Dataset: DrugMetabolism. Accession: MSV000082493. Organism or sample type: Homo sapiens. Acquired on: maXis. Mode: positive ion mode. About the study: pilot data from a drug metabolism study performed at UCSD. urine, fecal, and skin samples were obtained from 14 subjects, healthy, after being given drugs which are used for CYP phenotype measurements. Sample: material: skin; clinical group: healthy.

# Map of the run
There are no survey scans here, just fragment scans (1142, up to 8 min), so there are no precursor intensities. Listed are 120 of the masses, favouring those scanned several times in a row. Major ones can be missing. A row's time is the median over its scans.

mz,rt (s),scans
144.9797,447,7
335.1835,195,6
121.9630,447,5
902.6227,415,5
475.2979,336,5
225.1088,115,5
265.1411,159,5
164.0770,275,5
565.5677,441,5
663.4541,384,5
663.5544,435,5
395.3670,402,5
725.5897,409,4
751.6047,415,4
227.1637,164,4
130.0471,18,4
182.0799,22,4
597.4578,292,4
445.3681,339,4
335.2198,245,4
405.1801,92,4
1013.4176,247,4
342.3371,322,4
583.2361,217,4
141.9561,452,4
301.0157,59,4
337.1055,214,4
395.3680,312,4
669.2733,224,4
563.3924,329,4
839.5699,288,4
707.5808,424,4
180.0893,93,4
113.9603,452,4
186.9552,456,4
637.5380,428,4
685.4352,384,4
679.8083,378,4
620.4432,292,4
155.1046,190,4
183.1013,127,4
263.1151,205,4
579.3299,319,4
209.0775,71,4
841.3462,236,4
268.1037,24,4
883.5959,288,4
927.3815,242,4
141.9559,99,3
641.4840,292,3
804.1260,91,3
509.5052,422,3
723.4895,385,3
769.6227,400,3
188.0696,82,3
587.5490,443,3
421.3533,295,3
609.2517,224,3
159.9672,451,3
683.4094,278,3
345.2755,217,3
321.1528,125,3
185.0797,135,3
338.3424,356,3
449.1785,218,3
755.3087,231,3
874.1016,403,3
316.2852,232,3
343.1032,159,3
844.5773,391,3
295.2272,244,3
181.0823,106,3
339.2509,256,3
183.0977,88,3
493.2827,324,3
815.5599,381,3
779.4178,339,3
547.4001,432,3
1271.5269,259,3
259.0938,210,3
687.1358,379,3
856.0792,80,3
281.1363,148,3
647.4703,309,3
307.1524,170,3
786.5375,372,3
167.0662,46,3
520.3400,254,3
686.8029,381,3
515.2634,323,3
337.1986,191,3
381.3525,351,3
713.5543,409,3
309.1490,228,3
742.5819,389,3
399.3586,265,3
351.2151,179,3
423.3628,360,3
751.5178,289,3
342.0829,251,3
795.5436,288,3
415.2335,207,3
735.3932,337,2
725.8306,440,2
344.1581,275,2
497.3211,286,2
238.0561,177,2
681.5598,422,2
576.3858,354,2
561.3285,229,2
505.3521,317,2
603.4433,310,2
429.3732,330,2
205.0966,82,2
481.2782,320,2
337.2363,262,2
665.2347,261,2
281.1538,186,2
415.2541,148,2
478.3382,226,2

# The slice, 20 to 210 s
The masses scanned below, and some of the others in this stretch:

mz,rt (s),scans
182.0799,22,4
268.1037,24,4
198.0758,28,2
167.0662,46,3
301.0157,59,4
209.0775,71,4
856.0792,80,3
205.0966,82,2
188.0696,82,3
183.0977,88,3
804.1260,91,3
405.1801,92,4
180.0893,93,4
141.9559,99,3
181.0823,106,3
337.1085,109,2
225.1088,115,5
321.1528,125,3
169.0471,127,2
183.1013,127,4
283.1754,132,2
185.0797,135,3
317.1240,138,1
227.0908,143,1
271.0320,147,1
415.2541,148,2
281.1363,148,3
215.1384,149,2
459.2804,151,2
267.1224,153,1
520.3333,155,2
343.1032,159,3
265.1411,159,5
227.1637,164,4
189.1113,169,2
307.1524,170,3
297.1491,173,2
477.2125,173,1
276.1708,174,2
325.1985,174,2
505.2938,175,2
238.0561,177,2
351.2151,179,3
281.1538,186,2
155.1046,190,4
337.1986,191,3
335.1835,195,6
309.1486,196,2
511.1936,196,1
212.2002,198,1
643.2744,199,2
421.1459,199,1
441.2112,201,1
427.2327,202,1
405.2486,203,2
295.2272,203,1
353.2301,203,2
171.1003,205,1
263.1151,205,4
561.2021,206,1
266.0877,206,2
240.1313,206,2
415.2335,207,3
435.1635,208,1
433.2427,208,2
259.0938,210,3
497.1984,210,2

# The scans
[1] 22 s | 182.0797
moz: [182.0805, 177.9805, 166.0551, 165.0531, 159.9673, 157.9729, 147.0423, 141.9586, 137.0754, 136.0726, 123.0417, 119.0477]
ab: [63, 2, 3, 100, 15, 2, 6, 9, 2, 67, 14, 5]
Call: Level 2: Tyrosine | C9H11NO3 | [M+H]+ | NC(Cc1ccc(O)cc1)C(=O)O. Class: Carboxylic acids and derivatives.
Fragment ions:
  119.0477 C8H7O+ (loss of CH5NO2)
  147.0423 C9H7O2+ (loss of H2O + NH3)
  165.0531 C9H9O3+ (loss of NH3)
  182.0805 precursor

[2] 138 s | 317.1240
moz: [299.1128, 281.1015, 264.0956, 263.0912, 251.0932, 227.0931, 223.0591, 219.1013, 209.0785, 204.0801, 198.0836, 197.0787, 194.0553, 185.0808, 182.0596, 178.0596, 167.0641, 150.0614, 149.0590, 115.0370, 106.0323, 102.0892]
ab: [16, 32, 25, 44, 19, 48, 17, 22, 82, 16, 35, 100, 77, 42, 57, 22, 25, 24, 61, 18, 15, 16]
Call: Composition C14H21O8+; not identified further. Possibly formed in the source.
Fragment ions:
  115.0370 C5H7O3+
  149.0590 C9H9O2+
  185.0808 C9H13O4+
  197.0787 C10H13O4+
  209.0785 C11H13O4+
  219.1013 C13H15O3+
  223.0591 C11H11O5+
  263.0912 C14H15O5+ (loss of 3 H2O)
  281.1015 C14H17O6+ (loss of 2 H2O)
  299.1128 C14H19O7+ (loss of H2O)

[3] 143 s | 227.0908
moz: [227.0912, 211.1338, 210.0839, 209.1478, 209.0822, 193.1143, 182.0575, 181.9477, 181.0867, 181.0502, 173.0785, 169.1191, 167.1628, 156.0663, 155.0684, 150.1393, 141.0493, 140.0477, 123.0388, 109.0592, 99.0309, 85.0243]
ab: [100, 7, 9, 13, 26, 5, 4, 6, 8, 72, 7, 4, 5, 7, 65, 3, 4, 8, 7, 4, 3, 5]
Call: Likely formula C11H14O5 ([M+H]+, ion C11H15O5+). Likely class: Organooxygen compounds.
Fragment ions:
  155.0684 C8H11O3+ (loss of C3H4O2)
  173.0785 C8H13O4+ (loss of C3H2O)
  181.0502 C9H9O4+ (loss of C2H6O)
  181.0867 C10H13O3+ (loss of CH2O2)
  209.0822 C11H13O4+ (loss of H2O)
  227.0912 precursor
Candidates for C11H14O5 [M+H]+, with the chance of each:
  COc1cc(C(=O)CCO)cc(OC)c1O (0.33)
  3-hydroxy-1-(2-hydroxy-4,5-dimethoxyphenyl)propan-1-one, COc1cc(O)c(C(=O)CCO)cc1OC (0.15)
  3-hydroxy-1-(3-hydroxy-4,5-dimethoxyphenyl)propan-1-one, COc1cc(C(=O)CCO)cc(O)c1OC (0.06)
  3-hydroxy-1-(2-hydroxy-4,6-dimethoxyphenyl)propan-1-one, COc1cc(O)c(C(=O)CCO)c(OC)c1 (0.03)
  something else (0.43)

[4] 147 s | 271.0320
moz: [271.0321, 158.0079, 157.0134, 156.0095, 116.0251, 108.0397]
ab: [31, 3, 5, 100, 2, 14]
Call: Putatively sulfamethizole (C9H10N4O2S2, [M+H]+): Cc1nnc(NS(=O)(=O)c2ccc(N)cc2)s1. Compound class: Benzenoids > Benzene and substituted derivatives.
Fragment ions:
  158.0079 C6H8NS2+
  271.0321 precursor

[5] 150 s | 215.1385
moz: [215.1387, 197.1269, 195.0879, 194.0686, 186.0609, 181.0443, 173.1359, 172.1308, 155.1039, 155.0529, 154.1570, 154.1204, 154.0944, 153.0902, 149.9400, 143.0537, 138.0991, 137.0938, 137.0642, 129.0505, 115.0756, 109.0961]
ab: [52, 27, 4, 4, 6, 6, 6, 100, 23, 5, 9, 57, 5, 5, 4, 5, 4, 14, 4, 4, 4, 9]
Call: Likely formula C10H18N2O3 ([M+H]+, ion C10H19N2O3+).
Fragment ions:
  115.0756 C6H11O2+
  137.0938 C9H13O+ (loss of CH6N2O2)
  153.0902 C9H13O2+ (loss of CH6N2O)
  154.1204 C9H16NO+ (loss of CH3NO2)
  172.1308 C9H18NO2+ (loss of HNCO)
  197.1269 C10H17N2O2+ (loss of H2O)
  215.1387 precursor
Candidates for C10H18N2O3 [M+H]+, with the chance of each:
  Dethiobiotin, CC1NC(=O)NC1CCCCCC(=O)O (0.38)
  2-[1-[(carbamoylamino)methyl]cyclohexyl]acetic acid, NC(=O)NCC1(CC(=O)O)CCCCC1 (0.16)
  something else (0.46)

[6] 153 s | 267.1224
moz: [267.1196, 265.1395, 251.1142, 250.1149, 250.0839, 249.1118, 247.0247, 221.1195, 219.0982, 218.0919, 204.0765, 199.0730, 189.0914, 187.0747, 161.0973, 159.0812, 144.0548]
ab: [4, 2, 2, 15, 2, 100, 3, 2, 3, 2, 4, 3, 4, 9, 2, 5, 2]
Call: Likely formula C14H18O5 ([M+H]+, ion C14H19O5+).
Fragment ions:
  159.0812 C11H11O+
  187.0747 C12H11O2+
  249.1118 C14H17O4+ (loss of H2O)
  267.1196 precursor

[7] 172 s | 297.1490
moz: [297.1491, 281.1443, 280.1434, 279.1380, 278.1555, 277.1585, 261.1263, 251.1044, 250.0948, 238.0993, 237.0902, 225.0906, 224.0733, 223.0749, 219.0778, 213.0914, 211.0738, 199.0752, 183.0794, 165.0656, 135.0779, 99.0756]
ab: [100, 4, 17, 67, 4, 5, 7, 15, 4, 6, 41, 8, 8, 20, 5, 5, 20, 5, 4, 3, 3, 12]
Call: Composition C19H21O3+; not identified further. Possibly formed in the source.
Fragment ions:
  183.0794 C13H11O+
  199.0752 C13H11O2+ (loss of C6H10O)
  211.0738 C14H11O2+ (loss of C5H10O)
  213.0914 C14H13O2+ (loss of C5H8O)
  219.0778 C16H11O+
  223.0749 C15H11O2+ (loss of C4H10O)
  225.0906 C15H13O2+ (loss of C4H8O)
  237.0902 C16H13O2+ (loss of C3H8O)
  251.1044 C17H15O2+ (loss of C2H6O)
  261.1263 C19H17O+ (loss of 2 H2O)
  279.1380 C19H19O2+ (loss of H2O)
  297.1491 precursor

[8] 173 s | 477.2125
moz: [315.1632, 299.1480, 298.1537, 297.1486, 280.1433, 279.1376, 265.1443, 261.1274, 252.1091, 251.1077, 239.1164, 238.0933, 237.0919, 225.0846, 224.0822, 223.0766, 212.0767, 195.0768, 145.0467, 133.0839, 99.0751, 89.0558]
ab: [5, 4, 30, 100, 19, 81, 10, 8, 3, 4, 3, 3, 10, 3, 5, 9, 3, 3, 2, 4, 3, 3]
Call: Likely formula C25H32O9 ([M+H]+, ion C25H33O9+).
Fragment ions:
  223.0766 C15H11O2+
  237.0919 C16H13O2+
  261.1274 C19H17O+
  265.1443 C15H21O4+
  279.1376 C19H19O2+
  297.1486 C19H21O3+
  299.1480 C15H23O6+

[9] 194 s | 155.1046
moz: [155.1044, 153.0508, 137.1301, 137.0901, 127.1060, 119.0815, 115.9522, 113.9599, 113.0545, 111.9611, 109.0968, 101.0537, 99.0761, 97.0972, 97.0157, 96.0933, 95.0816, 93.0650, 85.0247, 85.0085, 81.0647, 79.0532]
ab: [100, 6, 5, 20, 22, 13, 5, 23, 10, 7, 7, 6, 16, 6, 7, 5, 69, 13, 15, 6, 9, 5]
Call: Tentative composition C7H16NaO2+. This scan alone may not settle the call.

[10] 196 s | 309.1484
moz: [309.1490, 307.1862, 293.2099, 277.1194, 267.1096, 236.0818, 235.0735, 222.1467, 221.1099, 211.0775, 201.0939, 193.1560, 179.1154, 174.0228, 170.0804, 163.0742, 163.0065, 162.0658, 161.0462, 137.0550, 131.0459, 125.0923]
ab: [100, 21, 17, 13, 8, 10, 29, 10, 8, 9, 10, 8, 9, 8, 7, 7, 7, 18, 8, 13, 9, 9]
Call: Tentative composition C20H21O3+. This scan alone may not settle the call.

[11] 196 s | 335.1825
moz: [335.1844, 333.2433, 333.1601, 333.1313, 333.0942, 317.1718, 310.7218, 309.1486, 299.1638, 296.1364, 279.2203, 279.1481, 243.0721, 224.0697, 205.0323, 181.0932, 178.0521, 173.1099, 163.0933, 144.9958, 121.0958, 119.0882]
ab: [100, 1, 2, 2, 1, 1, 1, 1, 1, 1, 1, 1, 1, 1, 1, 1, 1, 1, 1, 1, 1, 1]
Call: Tentative composition C17H28NaO5+. Another ion of the same compound would help confirm this.

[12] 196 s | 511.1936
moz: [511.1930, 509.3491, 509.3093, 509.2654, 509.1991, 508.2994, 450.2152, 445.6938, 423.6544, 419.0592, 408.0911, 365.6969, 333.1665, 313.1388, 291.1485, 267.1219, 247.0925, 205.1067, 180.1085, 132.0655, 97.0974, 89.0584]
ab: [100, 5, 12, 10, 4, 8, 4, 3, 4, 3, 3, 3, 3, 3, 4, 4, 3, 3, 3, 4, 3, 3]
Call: Small ions: 89.0584 C4H9O2+.

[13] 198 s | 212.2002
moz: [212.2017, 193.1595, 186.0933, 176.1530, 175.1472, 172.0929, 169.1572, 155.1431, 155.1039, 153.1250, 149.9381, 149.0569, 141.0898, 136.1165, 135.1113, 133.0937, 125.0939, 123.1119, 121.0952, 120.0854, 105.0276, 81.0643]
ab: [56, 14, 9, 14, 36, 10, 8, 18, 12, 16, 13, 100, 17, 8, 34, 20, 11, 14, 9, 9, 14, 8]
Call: Mass differences fit C3H9N to 153.1250.

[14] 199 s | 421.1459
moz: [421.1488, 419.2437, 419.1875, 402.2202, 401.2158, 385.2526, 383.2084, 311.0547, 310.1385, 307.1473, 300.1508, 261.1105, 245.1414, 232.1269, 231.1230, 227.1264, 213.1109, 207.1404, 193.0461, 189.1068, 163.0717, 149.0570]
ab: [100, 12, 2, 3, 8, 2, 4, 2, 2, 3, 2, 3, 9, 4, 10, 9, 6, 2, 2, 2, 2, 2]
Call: Composition C19H26NaO9+; not identified further. Another ion of the same compound would help confirm this.

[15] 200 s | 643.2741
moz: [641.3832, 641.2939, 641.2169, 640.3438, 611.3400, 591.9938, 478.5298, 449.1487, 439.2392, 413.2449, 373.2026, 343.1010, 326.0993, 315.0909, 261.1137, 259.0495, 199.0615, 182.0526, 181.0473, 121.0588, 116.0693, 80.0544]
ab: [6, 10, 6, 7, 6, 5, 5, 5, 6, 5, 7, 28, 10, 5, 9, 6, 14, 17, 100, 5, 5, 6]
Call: Likely formula C34H42O12 ([M+H]+, ion C34H43O12+). Likely class: Tannins. This scan alone may not settle the call.
Fragment ions:
  181.0473 C9H9O4+
  261.1137 C15H17O4+
  315.0909 C10H19O11+
  343.1010 C15H19O9+
  413.2449 C29H33O2+
Candidates for C34H42O12 [M+H]+, with the chance of each:
  COc1cc(C(=O)OCC2OC(OC(CCCCc3ccc(O)cc3)CCc3ccc(O)cc3)C(O)C(O)C2O)cc(OC)c1O (in silico) (0.11)
  something else (0.89)

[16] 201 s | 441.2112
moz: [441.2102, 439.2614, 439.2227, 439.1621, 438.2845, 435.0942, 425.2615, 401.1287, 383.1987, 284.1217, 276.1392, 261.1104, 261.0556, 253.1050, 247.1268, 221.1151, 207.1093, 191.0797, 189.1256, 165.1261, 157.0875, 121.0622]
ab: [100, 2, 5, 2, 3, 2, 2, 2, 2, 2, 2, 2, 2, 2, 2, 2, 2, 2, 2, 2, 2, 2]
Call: Tentative composition C20H34NaO9+. This scan alone may not settle the call.

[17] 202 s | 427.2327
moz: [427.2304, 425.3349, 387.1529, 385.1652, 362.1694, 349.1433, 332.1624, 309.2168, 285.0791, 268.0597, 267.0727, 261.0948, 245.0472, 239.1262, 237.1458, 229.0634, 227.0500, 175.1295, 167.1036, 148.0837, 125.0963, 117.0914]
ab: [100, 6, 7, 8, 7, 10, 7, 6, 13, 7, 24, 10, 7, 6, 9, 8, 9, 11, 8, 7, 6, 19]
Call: Composition C20H36NaO8+; not identified further. Another ion of the same compound would help confirm this.

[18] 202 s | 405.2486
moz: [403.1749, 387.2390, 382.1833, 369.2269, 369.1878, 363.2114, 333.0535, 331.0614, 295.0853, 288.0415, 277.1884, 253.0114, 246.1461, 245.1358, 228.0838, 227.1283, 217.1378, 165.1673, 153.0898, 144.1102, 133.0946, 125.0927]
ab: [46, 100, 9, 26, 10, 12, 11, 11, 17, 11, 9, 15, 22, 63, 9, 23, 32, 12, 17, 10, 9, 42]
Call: Tentative composition C20H37O8+.
Fragment ions:
  153.0898 C9H13O2+
  227.1283 C12H19O4+
  245.1358 C12H21O5+
  369.2269 C20H33O6+ (loss of 2 H2O)
  387.2390 C20H35O7+ (loss of H2O)

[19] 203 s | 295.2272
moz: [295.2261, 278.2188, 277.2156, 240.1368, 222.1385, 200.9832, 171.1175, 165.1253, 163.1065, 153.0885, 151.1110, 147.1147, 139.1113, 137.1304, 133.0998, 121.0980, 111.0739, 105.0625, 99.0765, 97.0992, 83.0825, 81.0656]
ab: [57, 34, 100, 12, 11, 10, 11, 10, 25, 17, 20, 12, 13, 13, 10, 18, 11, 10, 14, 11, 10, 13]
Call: Composition C18H31O3+; not identified further.

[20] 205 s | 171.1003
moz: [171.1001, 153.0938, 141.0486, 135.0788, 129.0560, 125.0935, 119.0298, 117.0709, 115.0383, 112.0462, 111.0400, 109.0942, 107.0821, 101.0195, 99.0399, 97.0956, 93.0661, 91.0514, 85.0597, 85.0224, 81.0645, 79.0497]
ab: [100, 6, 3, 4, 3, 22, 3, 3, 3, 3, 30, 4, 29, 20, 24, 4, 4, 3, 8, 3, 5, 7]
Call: Composition C9H15O3+; not identified further. This scan alone may not settle the call.

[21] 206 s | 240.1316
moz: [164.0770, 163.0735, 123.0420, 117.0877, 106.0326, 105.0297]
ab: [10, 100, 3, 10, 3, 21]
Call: Ranked ion formulas (unconfirmed): C11H18N3O3+ 0.09.

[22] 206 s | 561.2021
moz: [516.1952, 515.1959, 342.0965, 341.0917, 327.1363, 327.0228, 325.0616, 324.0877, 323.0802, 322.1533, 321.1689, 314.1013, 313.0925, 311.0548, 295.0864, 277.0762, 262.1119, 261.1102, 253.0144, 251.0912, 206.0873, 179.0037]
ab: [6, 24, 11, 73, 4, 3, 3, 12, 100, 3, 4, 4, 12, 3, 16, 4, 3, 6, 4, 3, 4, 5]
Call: Tentative composition C29H29F4N2O5+. This scan alone may not settle the call.
Fragment ions:
  515.1959 C28H27F4N2O3+ (loss of CH2O2)
  516.1952 C28H29F3NO5+ (loss of CFN)

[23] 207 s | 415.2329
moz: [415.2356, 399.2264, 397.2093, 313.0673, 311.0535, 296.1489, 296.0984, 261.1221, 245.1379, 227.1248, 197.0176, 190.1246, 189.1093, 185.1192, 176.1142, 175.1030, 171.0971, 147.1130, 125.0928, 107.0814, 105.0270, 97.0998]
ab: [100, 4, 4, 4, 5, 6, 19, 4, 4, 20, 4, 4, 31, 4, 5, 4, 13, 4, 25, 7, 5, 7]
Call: Composition C21H35O8+; not identified further. Another ion of the same compound would help confirm this.

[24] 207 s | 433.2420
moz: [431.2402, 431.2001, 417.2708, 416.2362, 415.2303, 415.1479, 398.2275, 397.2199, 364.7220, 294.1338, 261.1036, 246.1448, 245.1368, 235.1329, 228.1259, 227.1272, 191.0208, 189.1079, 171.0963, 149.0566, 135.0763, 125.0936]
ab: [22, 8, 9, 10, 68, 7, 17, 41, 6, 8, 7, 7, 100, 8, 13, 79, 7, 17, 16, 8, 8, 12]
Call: Tentative composition C21H37O9+.
Fragment ions:
  227.1272 C12H19O4+
  235.1329 C14H19O3+
  245.1368 C12H21O5+
  397.2199 C21H33O7+ (loss of 2 H2O)
  415.2303 C21H35O8+ (loss of H2O)

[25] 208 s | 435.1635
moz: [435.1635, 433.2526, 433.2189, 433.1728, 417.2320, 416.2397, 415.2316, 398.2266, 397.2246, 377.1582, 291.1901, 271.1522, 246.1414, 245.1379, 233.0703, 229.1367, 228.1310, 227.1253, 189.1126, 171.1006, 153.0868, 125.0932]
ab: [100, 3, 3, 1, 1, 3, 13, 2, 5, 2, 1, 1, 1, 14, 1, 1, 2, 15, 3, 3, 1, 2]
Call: Tentative composition C20H28NaO9+. This scan alone may not settle the call.
Fragment ions:
  125.0932 C6H14NaO+
  153.0868 C7H14NaO2+
  171.1006 C9H15O3+
  189.1126 C9H17O4+
  245.1379 C12H21O5+
  435.1635 precursor

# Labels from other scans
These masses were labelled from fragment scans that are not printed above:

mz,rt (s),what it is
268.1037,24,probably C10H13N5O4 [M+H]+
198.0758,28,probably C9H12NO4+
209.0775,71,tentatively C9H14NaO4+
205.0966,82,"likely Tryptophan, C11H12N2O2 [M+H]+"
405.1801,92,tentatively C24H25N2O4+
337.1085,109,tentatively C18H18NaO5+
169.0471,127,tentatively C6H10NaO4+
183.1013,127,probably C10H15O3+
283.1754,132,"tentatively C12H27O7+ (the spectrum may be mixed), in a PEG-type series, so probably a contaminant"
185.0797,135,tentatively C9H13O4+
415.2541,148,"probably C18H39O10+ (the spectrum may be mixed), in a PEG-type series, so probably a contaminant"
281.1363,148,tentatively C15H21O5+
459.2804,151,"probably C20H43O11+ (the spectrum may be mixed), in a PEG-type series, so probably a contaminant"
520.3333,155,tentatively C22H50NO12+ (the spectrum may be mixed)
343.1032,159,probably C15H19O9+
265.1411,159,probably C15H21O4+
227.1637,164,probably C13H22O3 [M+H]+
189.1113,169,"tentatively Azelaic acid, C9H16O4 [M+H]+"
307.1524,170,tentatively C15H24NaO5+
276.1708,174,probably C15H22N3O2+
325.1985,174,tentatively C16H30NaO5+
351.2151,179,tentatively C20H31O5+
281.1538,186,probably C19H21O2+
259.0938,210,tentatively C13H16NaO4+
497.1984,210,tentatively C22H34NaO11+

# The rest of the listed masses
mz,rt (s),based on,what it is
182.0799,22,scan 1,"putatively Tyrosine, C9H11NO3 [M+H]+"
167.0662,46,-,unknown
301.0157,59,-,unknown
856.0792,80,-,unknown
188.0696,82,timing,probably [M+H-NH3]+ of the molecule that gives 205.0966 (likely Tryptophan)
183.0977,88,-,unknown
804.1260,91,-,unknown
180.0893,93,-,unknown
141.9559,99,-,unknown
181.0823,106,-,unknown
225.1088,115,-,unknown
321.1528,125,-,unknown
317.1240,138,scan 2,C14H21O8+
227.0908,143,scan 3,probably C11H14O5 [M+H]+
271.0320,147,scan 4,"putatively sulfamethizole, C9H10N4O2S2 [M+H]+, often an added standard"
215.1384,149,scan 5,probably C10H18N2O3 [M+H]+
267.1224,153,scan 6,probably C14H18O5 [M+H]+
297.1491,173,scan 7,C19H21O3+
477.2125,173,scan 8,probably C25H32O9 [M+H]+
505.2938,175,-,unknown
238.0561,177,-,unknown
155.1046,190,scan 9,tentatively C7H16NaO2+
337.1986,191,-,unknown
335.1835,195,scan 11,tentatively C17H28NaO5+
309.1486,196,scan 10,tentatively C20H21O3+
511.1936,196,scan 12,unknown
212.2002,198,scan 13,unknown
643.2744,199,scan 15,probably C34H42O12 [M+H]+
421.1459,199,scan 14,probably C19H26NaO9+
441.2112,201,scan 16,tentatively C20H34NaO9+
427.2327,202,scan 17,probably C20H36NaO8+
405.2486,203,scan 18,tentatively C20H37O8+
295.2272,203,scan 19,probably C18H31O3+
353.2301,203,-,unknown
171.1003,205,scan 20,probably C9H15O3+
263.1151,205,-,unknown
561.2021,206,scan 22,tentatively C29H29F4N2O5+
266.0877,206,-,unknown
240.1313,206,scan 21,unknown
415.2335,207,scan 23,probably C21H35O8+
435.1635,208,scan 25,tentatively C20H28NaO9+
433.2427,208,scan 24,tentatively C21H37O9+

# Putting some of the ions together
- At 82 s, 2 masses probably come from one molecule, likely Tryptophan (C11H12N2O2): 205.0966 [M+H]+ and 188.0696 [M+H-NH3]+.